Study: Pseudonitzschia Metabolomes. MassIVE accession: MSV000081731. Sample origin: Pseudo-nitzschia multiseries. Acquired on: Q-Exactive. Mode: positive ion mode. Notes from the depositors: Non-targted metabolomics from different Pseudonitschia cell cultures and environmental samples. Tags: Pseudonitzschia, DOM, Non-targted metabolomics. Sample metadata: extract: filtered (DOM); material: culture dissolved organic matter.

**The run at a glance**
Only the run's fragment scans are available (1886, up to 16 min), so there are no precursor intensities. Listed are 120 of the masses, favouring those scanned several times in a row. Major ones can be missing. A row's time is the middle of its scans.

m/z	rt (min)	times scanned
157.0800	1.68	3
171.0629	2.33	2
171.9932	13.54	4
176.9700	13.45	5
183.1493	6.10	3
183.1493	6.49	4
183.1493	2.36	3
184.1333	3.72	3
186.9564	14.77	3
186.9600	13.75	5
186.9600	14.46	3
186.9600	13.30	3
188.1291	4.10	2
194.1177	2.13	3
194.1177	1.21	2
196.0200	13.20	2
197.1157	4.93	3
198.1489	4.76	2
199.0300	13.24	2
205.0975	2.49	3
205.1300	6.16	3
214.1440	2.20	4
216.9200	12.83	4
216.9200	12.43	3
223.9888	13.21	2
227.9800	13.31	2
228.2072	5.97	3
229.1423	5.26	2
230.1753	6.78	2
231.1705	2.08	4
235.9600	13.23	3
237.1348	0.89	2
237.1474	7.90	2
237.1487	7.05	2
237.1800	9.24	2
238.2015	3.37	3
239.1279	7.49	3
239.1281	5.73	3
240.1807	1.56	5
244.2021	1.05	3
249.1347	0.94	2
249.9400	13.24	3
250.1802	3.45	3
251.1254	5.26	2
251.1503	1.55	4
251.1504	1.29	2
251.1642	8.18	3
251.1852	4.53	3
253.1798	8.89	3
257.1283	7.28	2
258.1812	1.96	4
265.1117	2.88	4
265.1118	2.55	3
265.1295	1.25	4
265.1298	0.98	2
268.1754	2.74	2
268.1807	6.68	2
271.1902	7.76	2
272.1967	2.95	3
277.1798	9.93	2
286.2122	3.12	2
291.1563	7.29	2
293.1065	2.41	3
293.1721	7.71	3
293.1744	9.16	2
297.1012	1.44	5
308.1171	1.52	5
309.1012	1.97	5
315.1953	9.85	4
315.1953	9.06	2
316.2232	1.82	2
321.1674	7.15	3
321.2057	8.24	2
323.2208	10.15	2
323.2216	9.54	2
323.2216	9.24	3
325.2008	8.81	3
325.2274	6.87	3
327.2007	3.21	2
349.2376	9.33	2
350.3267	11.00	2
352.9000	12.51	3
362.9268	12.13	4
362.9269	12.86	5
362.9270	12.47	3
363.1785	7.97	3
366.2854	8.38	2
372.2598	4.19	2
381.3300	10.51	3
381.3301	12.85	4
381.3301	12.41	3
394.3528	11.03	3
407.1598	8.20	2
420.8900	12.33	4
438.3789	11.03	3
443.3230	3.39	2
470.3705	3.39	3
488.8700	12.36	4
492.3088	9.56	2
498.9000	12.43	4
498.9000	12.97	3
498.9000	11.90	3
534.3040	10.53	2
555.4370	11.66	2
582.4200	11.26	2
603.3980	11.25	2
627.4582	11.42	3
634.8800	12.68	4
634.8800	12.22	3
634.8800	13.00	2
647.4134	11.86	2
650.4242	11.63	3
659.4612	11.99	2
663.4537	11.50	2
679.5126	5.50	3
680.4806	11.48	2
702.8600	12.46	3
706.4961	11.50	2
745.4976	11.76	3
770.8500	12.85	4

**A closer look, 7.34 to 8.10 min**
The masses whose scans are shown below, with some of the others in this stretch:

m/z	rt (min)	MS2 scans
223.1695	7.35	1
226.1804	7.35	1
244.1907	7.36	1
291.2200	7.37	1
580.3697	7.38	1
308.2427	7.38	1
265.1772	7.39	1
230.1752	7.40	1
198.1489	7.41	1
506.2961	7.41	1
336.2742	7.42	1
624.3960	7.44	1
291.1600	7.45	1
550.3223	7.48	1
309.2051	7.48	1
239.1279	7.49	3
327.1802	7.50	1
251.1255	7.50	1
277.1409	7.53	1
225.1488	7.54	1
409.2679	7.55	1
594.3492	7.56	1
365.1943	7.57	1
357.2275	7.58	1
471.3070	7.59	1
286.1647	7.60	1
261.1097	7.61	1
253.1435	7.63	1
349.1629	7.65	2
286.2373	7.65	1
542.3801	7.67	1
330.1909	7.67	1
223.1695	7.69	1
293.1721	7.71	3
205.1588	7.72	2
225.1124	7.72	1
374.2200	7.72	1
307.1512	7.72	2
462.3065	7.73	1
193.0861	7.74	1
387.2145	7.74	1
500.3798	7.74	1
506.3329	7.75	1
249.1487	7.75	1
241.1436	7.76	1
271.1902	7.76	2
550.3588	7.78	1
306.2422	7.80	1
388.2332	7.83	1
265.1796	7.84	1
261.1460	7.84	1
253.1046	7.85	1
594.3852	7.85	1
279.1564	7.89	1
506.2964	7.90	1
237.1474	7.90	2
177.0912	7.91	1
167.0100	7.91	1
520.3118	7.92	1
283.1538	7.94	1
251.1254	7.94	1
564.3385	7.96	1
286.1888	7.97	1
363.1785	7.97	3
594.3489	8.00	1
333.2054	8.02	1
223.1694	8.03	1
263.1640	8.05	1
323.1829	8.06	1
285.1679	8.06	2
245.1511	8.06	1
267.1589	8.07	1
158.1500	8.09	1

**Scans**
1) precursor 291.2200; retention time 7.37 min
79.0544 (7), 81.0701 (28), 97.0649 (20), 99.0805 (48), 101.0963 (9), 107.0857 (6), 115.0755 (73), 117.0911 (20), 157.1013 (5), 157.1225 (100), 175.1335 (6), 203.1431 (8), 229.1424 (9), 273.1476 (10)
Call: Fragments with one fitting formula: 101.0963 C6H13O+, 99.0805 C6H11O+, 81.0701 C6H9+, 79.0544 C6H7+. Formula: undetermined. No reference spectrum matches.

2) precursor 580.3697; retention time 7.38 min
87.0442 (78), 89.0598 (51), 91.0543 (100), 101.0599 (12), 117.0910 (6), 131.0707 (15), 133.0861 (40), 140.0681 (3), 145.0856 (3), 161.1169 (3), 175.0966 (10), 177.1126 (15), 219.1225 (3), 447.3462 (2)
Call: Tentatively OCCOCCOCCCOCCOCCOCCOCCOCCOCCOCCOCc1ccccc1 or a related isomer (C28H50O11, [M+NH4]+).
Peak assignments: m/z 87.0442 C4H7O2+ | m/z 89.0598 C4H9O2+ | m/z 91.0543 C7H7+ | m/z 101.0599 C5H9O2+ | m/z 117.0910 C6H13O2+ | m/z 131.0707 C6H11O3+ | m/z 133.0861 C6H13O3+ | m/z 175.0966 C8H15O4+ | m/z 177.1126 C8H17O4+

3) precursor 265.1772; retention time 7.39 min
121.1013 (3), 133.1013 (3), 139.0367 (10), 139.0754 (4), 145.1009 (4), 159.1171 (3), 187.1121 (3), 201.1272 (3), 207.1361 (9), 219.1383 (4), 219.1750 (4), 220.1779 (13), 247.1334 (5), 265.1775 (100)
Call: Ion formula probably C14H26NaO3+. A better scan would help confirm this.
Peak assignments: m/z 121.1013 C9H13+ | m/z 133.1013 C10H13+ | m/z 139.0367 C5H8NaO3+ | m/z 139.0754 C8H11O2+ | m/z 145.1009 C11H13+ | m/z 159.1171 C12H15+ | m/z 207.1361 C11H20NaO2+ (loss of C3H6O) | m/z 265.1775 C14H26NaO3+ (precursor)

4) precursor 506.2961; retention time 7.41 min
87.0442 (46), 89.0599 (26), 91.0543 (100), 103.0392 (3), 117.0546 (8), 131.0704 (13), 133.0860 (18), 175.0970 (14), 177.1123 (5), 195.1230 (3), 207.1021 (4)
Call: Tentatively COC(=O)COCCOCCOCCOCCOCCOCCOCCOCc1ccccc1 or a related isomer (C24H40O10, [M+NH4]+).
Peak assignments: m/z 87.0442 C4H7O2+ | m/z 89.0599 C4H9O2+ | m/z 91.0543 C7H7+ | m/z 117.0546 C5H9O3+ | m/z 131.0704 C6H11O3+ | m/z 133.0860 C6H13O3+ | m/z 175.0970 C8H15O4+ | m/z 177.1123 C8H17O4+
Ranked candidates for C24H40O10 [M+NH4]+: COC(=O)COCCOCCOCCOCCOCCOCCOCCOCc1ccccc1: 17% | O=C(CCOCCOCCOCCOCCOCCOCCOCCO)OCc1ccccc1: 14% | O=C(O)CCOCCOCCOCCOCCOCCOCCOCCOCc1ccccc1: 12% | other: 57%

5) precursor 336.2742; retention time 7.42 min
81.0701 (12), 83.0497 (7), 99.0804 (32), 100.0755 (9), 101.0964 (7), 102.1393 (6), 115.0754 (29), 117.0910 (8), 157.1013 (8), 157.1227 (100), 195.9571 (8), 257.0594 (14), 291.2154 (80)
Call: Likely formula C17H34O5 ([M+NH4]+, ion C17H38NO5+).
Peak assignments: m/z 81.0701 C6H9+ | m/z 83.0497 C5H7O+ | m/z 99.0804 C6H11O+ | m/z 101.0964 C6H13O+ | m/z 115.0754 C6H11O2+ | m/z 117.0910 C6H13O2+ | m/z 157.1013 C12H13+ | m/z 157.1227 C9H17O2+

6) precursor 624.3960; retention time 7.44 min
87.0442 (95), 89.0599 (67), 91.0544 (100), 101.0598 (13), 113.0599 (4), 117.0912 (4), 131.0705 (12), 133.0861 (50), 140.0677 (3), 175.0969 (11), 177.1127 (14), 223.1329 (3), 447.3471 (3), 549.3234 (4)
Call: Likely formula C30H54O12 ([M+NH4]+, ion C30H58NO12+).
Peak assignments: m/z 87.0442 C4H7O2+ | m/z 89.0599 C4H9O2+ | m/z 91.0544 C7H7+ | m/z 101.0598 C5H9O2+ | m/z 113.0599 C6H9O2+ | m/z 131.0705 C6H11O3+ | m/z 133.0861 C6H13O3+ | m/z 175.0969 C8H15O4+ | m/z 177.1127 C8H17O4+

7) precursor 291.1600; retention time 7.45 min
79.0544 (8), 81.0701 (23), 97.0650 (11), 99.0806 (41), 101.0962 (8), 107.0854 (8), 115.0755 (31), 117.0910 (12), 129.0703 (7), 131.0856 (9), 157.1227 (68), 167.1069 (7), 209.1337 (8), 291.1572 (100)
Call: Candidate ion formulas, none certain: C17H23O4+, score 0.85. Top candidate: [M+H]+ of C17H22O4. Under C17H23O4+: assigned product ions: 209.1337 C16H17+, 167.1069 C10H15O2+, 157.1227 C9H17O2+, 131.0856 C10H11+, 129.0703 C10H9+, 117.0910 C6H13O2+, 115.0755 C6H11O2+, 107.0854 C8H11+, 101.0962 C6H13O+, 99.0806 C6H11O+, 97.0650 C6H9O+, 81.0701 C6H9+, 79.0544 C6H7+. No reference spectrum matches.

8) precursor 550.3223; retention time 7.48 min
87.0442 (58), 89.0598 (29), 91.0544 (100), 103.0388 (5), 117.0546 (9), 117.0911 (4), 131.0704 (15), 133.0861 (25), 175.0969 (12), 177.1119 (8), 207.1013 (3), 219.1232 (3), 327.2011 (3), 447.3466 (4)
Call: Tentatively COC(=O)COCCOCCOCCOCCOCCOCCOCCOCCOCc1ccccc1 or a related isomer (C26H44O11, [M+NH4]+).
Peak assignments: m/z 87.0442 C4H7O2+ | m/z 89.0598 C4H9O2+ | m/z 91.0544 C7H7+ | m/z 103.0388 C4H7O3+ | m/z 117.0546 C5H9O3+ | m/z 131.0704 C6H11O3+ | m/z 133.0861 C6H13O3+ | m/z 175.0969 C8H15O4+ | m/z 177.1119 C8H17O4+
Ranked candidates for C26H44O11 [M+NH4]+: COC(=O)COCCOCCOCCOCCOCCOCCOCCOCCOCc1ccccc1: 12% | O=C(O)CCOCCOCCOCCOCCOCCOCCOCCOCCOCc1ccccc1: 12% | O=C(CCOCCOCCOCCOCCOCCOCCOCCOCCO)OCc1ccccc1: 6% | COC(=O)CCOCCOCCOCCOCCOCCOCCOCCOCOCc1ccccc1 (in silico): 3% | other: 67%

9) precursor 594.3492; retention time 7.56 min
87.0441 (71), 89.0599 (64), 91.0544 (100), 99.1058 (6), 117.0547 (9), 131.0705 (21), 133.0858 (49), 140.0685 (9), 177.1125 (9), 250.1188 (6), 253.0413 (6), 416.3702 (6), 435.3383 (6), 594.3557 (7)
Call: Likely formula C28H48O12 ([M+NH4]+, ion C28H52NO12+).
Peak assignments: m/z 87.0441 C4H7O2+ | m/z 89.0599 C4H9O2+ | m/z 91.0544 C7H7+ | m/z 117.0547 C5H9O3+ | m/z 131.0705 C6H11O3+ | m/z 133.0858 C6H13O3+ | m/z 177.1125 C8H17O4+ | m/z 594.3557 C28H52NO12+ (precursor)
Ranked candidates for C28H48O12 [M+NH4]+: O=C(O)CCOCCOCCOCCOCCOCCOCCOCCOCCOCCOCc1ccccc1: 19% | O=C(CCOCCOCCOCCOCCOCCOCCOCCOCCOCCO)OCc1ccccc1: 15% | COC(=O)COCCOCCOCCOCCOCCOCCOCCOCCOCCOCc1ccccc1: 4% | COC(=O)CCOCCOCCOCCOCCOCCOCCOCCOCC(O)COCc1ccccc1 (in silico): 3% | other: 59%

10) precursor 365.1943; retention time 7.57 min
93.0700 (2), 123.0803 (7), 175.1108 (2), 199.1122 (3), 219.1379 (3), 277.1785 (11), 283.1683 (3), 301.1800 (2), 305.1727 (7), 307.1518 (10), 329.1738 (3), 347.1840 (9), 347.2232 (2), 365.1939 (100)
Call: Ion formula probably C18H30NaO6+. A better scan would help confirm this.
Peak assignments: m/z 93.0700 C7H9+ | m/z 123.0803 C8H11O+ | m/z 199.1122 C14H15O+ | m/z 219.1379 C14H19O2+ | m/z 277.1785 C15H26NaO3+ (loss of C3H4O3) | m/z 305.1727 C16H26NaO4+ (loss of C2H4O2) | m/z 307.1518 C15H24NaO5+ (loss of C3H6O) | m/z 347.1840 C18H28NaO5+ (loss of H2O) | m/z 365.1939 C18H30NaO6+ (precursor)

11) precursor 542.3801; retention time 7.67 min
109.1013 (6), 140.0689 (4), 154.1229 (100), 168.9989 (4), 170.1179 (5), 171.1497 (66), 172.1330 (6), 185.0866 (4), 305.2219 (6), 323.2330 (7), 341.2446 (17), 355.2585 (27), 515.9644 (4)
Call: Ion formula probably C28H52N3O7+.
Peak assignments: m/z 109.1013 C8H13+ | m/z 154.1229 C9H16NO+ | m/z 170.1179 C9H16NO2+ | m/z 171.1497 C9H19N2O+ | m/z 172.1330 C9H18NO2+ | m/z 305.2219 C18H29N2O2+ | m/z 323.2330 C18H31N2O3+ | m/z 341.2446 C18H33N2O4+ | m/z 355.2585 C19H35N2O4+

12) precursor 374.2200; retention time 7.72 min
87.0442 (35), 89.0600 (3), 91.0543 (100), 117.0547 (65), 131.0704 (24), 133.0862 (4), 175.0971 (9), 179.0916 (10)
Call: Fragments with one fitting formula: 131.0704 C6H11O3+, 117.0547 C5H9O3+, 91.0543 C7H7+, 87.0442 C4H7O2+. Formula: undetermined. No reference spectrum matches.

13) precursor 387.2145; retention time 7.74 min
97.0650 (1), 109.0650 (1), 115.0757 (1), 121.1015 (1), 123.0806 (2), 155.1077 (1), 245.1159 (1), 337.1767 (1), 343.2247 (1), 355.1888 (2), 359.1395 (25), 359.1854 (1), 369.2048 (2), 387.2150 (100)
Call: Ion formula probably C21H32NaO5+.

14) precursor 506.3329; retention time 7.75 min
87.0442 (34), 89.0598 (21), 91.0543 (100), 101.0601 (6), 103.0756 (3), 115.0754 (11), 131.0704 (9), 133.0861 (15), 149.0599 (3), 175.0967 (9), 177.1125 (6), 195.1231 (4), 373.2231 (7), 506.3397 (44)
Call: Candidate ion formulas, none certain: C25H48NO9+, score 0.82. Under C25H48NO9+: assigned product ions: 373.2231 C19H33O7+, 177.1125 C8H17O4+, 175.0967 C8H15O4+, 133.0861 C6H13O3+, 131.0704 C6H11O3+, 115.0754 C6H11O2+, 101.0601 C5H9O2+, 91.0543 C7H7+, 89.0598 C4H9O2+, 87.0442 C4H7O2+. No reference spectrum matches.

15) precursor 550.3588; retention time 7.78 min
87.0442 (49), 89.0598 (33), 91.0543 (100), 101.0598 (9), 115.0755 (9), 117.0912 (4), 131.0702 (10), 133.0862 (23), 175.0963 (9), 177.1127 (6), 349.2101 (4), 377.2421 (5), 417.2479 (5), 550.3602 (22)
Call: Ion formula probably C27H52NO10+.
Peak assignments: m/z 87.0442 C4H7O2+ | m/z 89.0598 C4H9O2+ | m/z 91.0543 C7H7+ | m/z 101.0598 C5H9O2+ | m/z 115.0755 C6H11O2+ | m/z 117.0912 C6H13O2+ | m/z 131.0702 C6H11O3+ | m/z 133.0862 C6H13O3+ | m/z 175.0963 C8H15O4+ | m/z 177.1127 C8H17O4+ | m/z 417.2479 C21H37O8+ | m/z 550.3602 C27H52NO10+ (precursor)

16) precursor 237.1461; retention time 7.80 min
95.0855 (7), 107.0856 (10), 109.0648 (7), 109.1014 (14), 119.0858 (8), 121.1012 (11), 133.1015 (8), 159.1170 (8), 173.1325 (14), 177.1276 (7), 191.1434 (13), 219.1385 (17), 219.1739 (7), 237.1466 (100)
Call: Likely formula C12H22O3 ([M+Na]+, ion C12H22NaO3+). Another ion of the same compound would help confirm this.
Peak assignments: m/z 95.0855 C7H11+ | m/z 107.0856 C8H11+ | m/z 109.0648 C7H9O+ | m/z 109.1014 C8H13+ | m/z 119.0858 C9H11+ | m/z 121.1012 C9H13+ | m/z 133.1015 C10H13+ | m/z 159.1170 C12H15+ | m/z 177.1276 C12H17O+ | m/z 237.1466 C12H22NaO3+ (precursor)

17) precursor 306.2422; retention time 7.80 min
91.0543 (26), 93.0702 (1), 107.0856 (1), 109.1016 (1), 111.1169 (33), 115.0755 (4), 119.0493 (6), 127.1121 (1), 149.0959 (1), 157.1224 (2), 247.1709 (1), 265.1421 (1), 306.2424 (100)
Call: Ion formula probably C19H32NO2+.
Peak assignments: m/z 91.0543 C7H7+ | m/z 111.1169 C8H15+ | m/z 115.0755 C6H11O2+ | m/z 119.0493 C8H7O+ | m/z 157.1224 C9H17O2+ | m/z 306.2424 C19H32NO2+ (precursor)

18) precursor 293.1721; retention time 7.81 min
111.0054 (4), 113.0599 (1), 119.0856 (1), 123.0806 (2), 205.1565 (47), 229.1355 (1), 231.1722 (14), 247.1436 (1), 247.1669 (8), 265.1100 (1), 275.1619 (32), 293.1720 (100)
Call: Likely formula C15H26O4 ([M+Na]+, ion C15H26NaO4+).
Peak assignments: m/z 111.0054 C3H4NaO3+ | m/z 205.1565 C12H22NaO+ (loss of C3H4O3) | m/z 231.1722 C14H24NaO+ (loss of CH2O3) | m/z 247.1669 C14H24NaO2+ (loss of CH2O2) | m/z 275.1619 C15H24NaO3+ (loss of H2O) | m/z 293.1720 C15H26NaO4+ (precursor)

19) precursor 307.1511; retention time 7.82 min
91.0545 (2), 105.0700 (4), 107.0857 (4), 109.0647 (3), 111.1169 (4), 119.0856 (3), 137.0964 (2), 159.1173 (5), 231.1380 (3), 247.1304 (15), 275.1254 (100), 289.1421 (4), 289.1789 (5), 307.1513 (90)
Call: Likely formula C15H24O5 ([M+Na]+, ion C15H24NaO5+). A better scan would help confirm this.
Peak assignments: m/z 105.0700 C8H9+ | m/z 107.0857 C8H11+ | m/z 111.1169 C8H15+ | m/z 159.1173 C12H15+ | m/z 247.1304 C13H20NaO3+ (loss of C2H4O2) | m/z 275.1254 C14H20NaO4+ (loss of CH4O) | m/z 307.1513 C15H24NaO5+ (precursor)

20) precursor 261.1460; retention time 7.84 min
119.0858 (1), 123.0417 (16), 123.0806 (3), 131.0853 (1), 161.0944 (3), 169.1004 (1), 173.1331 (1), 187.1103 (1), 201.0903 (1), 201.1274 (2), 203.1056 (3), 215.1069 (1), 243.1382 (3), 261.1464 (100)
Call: Likely formula C14H22O3 ([M+Na]+, ion C14H22NaO3+).
Peak assignments: m/z 119.0858 C9H11+ | m/z 123.0417 C5H8NaO2+ | m/z 123.0806 C8H11O+ | m/z 131.0853 C10H11+ | m/z 161.0944 C9H14NaO+ | m/z 169.1004 C13H13+ | m/z 173.1331 C13H17+ | m/z 187.1103 C11H16NaO+ (loss of C3H6O2) | m/z 201.1274 C14H17O+ | m/z 261.1464 C14H22NaO3+ (precursor)

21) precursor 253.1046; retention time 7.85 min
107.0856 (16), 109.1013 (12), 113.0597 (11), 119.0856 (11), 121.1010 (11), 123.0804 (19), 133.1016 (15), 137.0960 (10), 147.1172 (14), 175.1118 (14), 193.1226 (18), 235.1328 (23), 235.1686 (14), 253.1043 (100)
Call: Ion formula probably C11H18NaO5+.
Peak assignments: m/z 107.0856 C8H11+ | m/z 109.1013 C8H13+ | m/z 113.0597 C6H9O2+ | m/z 119.0856 C9H11+ | m/z 121.1010 C9H13+ | m/z 123.0804 C8H11O+ | m/z 133.1016 C10H13+ | m/z 137.0960 C9H13O+ | m/z 253.1043 C11H18NaO5+ (precursor)

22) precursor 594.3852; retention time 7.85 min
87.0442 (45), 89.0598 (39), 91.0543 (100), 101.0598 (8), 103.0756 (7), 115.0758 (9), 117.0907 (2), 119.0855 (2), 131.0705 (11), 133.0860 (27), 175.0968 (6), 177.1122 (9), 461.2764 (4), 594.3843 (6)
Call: Candidate ion formulas, none certain: C29H56NO11+, score 0.69. Top candidate: [M+NH4]+ of C29H52O11. Under C29H56NO11+: assigned ions: 461.2764 C23H41O9+, 177.1122 C8H17O4+, 175.0968 C8H15O4+, 133.0860 C6H13O3+, 131.0705 C6H11O3+, 115.0758 C6H11O2+, 103.0756 C5H11O2+, 101.0598 C5H9O2+, 91.0543 C7H7+, 89.0598 C4H9O2+, 87.0442 C4H7O2+. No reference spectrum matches.

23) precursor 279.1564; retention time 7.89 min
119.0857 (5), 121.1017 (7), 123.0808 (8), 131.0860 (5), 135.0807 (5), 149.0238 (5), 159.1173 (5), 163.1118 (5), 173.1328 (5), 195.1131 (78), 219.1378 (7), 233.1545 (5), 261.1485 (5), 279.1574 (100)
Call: Ion formula probably C14H24NaO4+. Another ion of the same compound would help confirm this.

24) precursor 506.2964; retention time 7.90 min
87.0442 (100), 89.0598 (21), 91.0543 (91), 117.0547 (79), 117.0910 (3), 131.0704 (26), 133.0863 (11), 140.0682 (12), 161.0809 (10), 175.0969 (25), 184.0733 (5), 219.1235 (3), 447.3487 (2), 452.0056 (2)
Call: Tentatively COC(=O)COCCOCCOCCOCCOCCOCCOCCOCc1ccccc1 or a related isomer (C24H40O10, [M+NH4]+).
Peak assignments: m/z 87.0442 C4H7O2+ | m/z 89.0598 C4H9O2+ | m/z 91.0543 C7H7+ | m/z 117.0547 C5H9O3+ | m/z 131.0704 C6H11O3+ | m/z 133.0863 C6H13O3+ | m/z 161.0809 C7H13O4+ | m/z 175.0969 C8H15O4+
Ranked candidates for C24H40O10 [M+NH4]+: COC(=O)COCCOCCOCCOCCOCCOCCOCCOCc1ccccc1: 22% | O=C(CCOCCOCCOCCOCCOCCOCCOCCO)OCc1ccccc1: 14% | O=C(O)CCOCCOCCOCCOCCOCCOCCOCCOCc1ccccc1: 12% | other: 52%

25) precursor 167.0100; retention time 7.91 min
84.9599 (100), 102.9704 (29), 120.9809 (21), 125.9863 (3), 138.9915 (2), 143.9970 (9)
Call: Probably not a sample metabolite as such: calcium adduct ion, CaC3H8N2O2Na+.

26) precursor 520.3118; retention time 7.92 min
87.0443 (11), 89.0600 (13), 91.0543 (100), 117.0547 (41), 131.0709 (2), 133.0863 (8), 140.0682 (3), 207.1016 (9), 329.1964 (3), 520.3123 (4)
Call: Likely formula C25H42O10 ([M+NH4]+, ion C25H46NO10+). Likely class: Benzene and substituted derivatives.
Peak assignments: m/z 87.0443 C4H7O2+ | m/z 89.0600 C4H9O2+ | m/z 91.0543 C7H7+ | m/z 117.0547 C5H9O3+ | m/z 133.0863 C6H13O3+ | m/z 207.1016 C12H15O3+ | m/z 520.3123 C25H46NO10+ (precursor)
Ranked candidates for C25H42O10 [M+NH4]+: COC(=O)CCOCCOCCOCCOCCOCCOCCOCCOCc1ccccc1: 14% | COCCOCCOCCOCCOCCOCCOCCOCCC(=O)OCc1ccccc1 (in silico): 3% | other: 83%

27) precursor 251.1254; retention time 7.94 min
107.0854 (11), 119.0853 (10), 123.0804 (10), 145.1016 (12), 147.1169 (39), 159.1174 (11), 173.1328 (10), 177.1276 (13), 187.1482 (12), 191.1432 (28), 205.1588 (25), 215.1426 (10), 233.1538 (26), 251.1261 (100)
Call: Likely formula C12H20O4 ([M+Na]+, ion C12H20NaO4+).
Peak assignments: m/z 107.0854 C8H11+ | m/z 119.0853 C9H11+ | m/z 123.0804 C8H11O+ | m/z 145.1016 C11H13+ | m/z 147.1169 C11H15+ | m/z 159.1174 C12H15+ | m/z 177.1276 C12H17O+ | m/z 251.1261 C12H20NaO4+ (precursor)

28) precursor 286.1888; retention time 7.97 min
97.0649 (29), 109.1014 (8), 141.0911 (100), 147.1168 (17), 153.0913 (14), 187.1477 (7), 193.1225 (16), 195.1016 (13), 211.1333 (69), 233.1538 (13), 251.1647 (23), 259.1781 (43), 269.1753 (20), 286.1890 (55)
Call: Losses from the precursor: HCN to 259.1781. Fragments with one fitting formula: 147.1168 C11H15+, 109.1014 C8H13+, 97.0649 C6H9O+. Formula: undetermined. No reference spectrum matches.

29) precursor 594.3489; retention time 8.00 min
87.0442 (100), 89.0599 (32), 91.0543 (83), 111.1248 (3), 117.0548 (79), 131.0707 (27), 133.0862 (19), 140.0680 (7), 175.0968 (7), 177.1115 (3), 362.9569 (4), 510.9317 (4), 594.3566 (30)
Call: Likely formula C28H48O12 ([M+NH4]+, ion C28H52NO12+).
Peak assignments: m/z 87.0442 C4H7O2+ | m/z 89.0599 C4H9O2+ | m/z 91.0543 C7H7+ | m/z 117.0548 C5H9O3+ | m/z 131.0707 C6H11O3+ | m/z 133.0862 C6H13O3+ | m/z 175.0968 C8H15O4+
Ranked candidates for C28H48O12 [M+NH4]+: O=C(O)CCOCCOCCOCCOCCOCCOCCOCCOCCOCCOCc1ccccc1: 19% | O=C(CCOCCOCCOCCOCCOCCOCCOCCOCCOCCO)OCc1ccccc1: 15% | COC(=O)COCCOCCOCCOCCOCCOCCOCCOCCOCCOCc1ccccc1: 4% | COC(=O)CCOCCOCCOCCOCCOCCOCCOCCOCC(O)COCc1ccccc1 (in silico): 3% | other: 59%

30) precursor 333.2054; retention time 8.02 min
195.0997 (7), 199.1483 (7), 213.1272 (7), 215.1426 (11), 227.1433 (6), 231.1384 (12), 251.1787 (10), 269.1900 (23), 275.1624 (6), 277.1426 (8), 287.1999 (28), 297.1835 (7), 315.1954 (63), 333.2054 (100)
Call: Likely formula C20H28O4 ([M+H]+, ion C20H29O4+).
Peak assignments: m/z 199.1483 C15H19+ | m/z 213.1272 C15H17O+ | m/z 215.1426 C15H19O+ | m/z 227.1433 C16H19O+ | m/z 231.1384 C15H19O2+ | m/z 269.1900 C19H25O+ (loss of CH2O2 + H2O) | m/z 287.1999 C19H27O2+ (loss of CH2O2) | m/z 315.1954 C20H27O3+ (loss of H2O) | m/z 333.2054 C20H29O4+ (precursor)
Ranked candidates for C20H28O4 [M+H]+: CC(C)(O)c1ccc2c(c1)C(O)CC1C(C)(C(=O)O)CCCC21C: 7% | C=CC1(C)CCC2=C(C(=O)CC3C(C)(C(=O)O)CCCC23C)C1O: 7% | other: 86%

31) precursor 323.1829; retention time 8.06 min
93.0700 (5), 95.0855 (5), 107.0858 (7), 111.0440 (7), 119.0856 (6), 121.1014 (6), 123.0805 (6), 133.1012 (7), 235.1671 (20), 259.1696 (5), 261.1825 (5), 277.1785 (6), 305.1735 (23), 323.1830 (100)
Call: Ion formula probably C16H28NaO5+.
Peak assignments: m/z 93.0700 C7H9+ | m/z 95.0855 C7H11+ | m/z 107.0858 C8H11+ | m/z 111.0440 C6H7O2+ | m/z 119.0856 C9H11+ | m/z 121.1014 C9H13+ | m/z 123.0805 C8H11O+ | m/z 133.1012 C10H13+ | m/z 235.1671 C13H24NaO2+ (loss of C3H4O3) | m/z 261.1825 C15H26NaO2+ (loss of CH2O3) | m/z 277.1785 C15H26NaO3+ (loss of CH2O2) | m/z 305.1735 C16H26NaO4+ (loss of H2O) | m/z 323.1830 C16H28NaO5+ (precursor)

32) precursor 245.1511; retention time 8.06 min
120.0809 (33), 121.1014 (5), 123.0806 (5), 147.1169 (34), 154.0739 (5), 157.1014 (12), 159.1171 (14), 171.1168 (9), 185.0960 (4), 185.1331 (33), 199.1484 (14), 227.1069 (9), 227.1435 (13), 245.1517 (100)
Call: Fragments with one fitting formula: 171.1168 C13H15+, 147.1169 C11H15+, 123.0806 C8H11O+, 121.1014 C9H13+. Formula: undetermined. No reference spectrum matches.

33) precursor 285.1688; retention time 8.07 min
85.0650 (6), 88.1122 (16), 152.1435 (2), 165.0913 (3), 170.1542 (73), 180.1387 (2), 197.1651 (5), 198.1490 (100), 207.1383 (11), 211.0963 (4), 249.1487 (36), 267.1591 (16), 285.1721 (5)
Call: Ion formula probably C15H25O5+. A better scan would help confirm this. Some main peaks are unassigned, so the spectrum may be mixed.

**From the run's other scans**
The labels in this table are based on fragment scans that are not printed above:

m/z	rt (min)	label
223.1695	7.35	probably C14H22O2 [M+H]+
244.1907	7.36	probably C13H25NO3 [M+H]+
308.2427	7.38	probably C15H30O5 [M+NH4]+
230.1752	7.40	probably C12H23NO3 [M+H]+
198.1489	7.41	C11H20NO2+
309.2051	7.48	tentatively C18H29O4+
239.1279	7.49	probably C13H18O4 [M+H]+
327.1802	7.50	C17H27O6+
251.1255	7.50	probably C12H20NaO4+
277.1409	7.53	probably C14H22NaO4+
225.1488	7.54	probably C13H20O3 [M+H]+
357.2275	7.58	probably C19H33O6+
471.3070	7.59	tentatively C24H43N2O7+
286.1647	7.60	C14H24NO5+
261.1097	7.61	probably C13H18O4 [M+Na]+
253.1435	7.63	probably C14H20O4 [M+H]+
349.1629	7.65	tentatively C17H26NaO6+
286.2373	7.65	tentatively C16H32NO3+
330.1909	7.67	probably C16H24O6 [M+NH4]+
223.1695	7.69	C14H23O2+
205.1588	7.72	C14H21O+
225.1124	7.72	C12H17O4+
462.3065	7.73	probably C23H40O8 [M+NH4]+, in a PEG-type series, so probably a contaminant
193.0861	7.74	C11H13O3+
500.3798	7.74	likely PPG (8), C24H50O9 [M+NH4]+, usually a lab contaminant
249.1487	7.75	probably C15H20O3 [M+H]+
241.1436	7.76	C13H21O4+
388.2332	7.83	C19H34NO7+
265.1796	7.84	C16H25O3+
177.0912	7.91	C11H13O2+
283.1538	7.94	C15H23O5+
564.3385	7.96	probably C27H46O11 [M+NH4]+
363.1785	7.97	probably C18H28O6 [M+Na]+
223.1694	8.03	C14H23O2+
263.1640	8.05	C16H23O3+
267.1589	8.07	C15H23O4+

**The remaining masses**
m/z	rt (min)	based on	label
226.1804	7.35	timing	probably [M+H-H2O]+ of the molecule that gives 244.1907 (C13H25NO3)
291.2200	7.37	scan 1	unlabelled
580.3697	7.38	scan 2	tentatively OCCOCCOCCCOCCOCCOCCOCCOCCOCCOCCOCc1ccccc1 or an isomer, C28H50O11 [M+NH4]+, usually a lab contaminant
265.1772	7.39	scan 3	tentatively C14H26NaO3+
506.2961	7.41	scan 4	tentatively COC(=O)COCCOCCOCCOCCOCCOCCOCCOCc1ccccc1 or an isomer, C24H40O10 [M+NH4]+, usually a lab contaminant
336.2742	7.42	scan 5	probably C17H34O5 [M+NH4]+
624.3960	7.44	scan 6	probably C30H54O12 [M+NH4]+, in a PEG-type series, so probably a contaminant
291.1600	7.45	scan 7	unlabelled
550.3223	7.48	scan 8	tentatively COC(=O)COCCOCCOCCOCCOCCOCCOCCOCCOCc1ccccc1 or an isomer, C26H44O11 [M+NH4]+, usually a lab contaminant
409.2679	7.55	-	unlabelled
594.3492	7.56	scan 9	probably C28H48O12 [M+NH4]+, in a PEG-type series, so probably a contaminant
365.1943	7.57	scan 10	tentatively C18H30NaO6+
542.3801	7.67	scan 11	tentatively C28H52N3O7+
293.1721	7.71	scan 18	probably C15H26O4 [M+Na]+
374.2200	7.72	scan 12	unlabelled
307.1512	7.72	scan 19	probably C15H24O5 [M+Na]+
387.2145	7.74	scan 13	tentatively C21H32NaO5+
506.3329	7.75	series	probably an ethoxylated polymer, one of a series 44.026 Da apart in neutral mass
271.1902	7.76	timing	probably [M+H]+ of the molecule that gives 293.1721 (C15H26O4)
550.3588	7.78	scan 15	tentatively C27H52NO10+, in a PEG-type series, so probably a contaminant
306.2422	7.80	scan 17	tentatively C19H32NO2+
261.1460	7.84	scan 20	probably C14H22O3 [M+Na]+
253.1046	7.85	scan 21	tentatively C11H18NaO5+
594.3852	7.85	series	probably an ethoxylated polymer, one of a series 44.026 Da apart in neutral mass
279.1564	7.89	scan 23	tentatively C14H24NaO4+
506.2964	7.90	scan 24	tentatively COC(=O)COCCOCCOCCOCCOCCOCCOCCOCc1ccccc1 or an isomer, C24H40O10 [M+NH4]+, usually a lab contaminant
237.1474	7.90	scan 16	probably C12H22O3 [M+Na]+
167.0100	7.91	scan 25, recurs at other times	probably a calcium adduct ion (perhaps background, or a peak's tail)
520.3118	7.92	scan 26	probably C25H42O10 [M+NH4]+
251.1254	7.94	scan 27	probably C12H20O4 [M+Na]+
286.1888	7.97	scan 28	unlabelled
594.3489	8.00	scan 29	probably C28H48O12 [M+NH4]+, in a PEG-type series, so probably a contaminant
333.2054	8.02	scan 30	probably C20H28O4 [M+H]+
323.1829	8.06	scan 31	tentatively C16H28NaO5+
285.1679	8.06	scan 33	tentatively C15H25O5+ (the spectrum may be mixed)
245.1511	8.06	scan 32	unlabelled
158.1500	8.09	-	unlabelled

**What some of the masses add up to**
- At 7.36 min, 2 masses probably come from one molecule, C13H25NO3: 244.1907 [M+H]+ and 226.1804 [M+H-H2O]+.
- At 7.71 min, 2 masses probably come from one molecule, C15H26O4: 293.1721 [M+Na]+ and 271.1902 [M+H]+.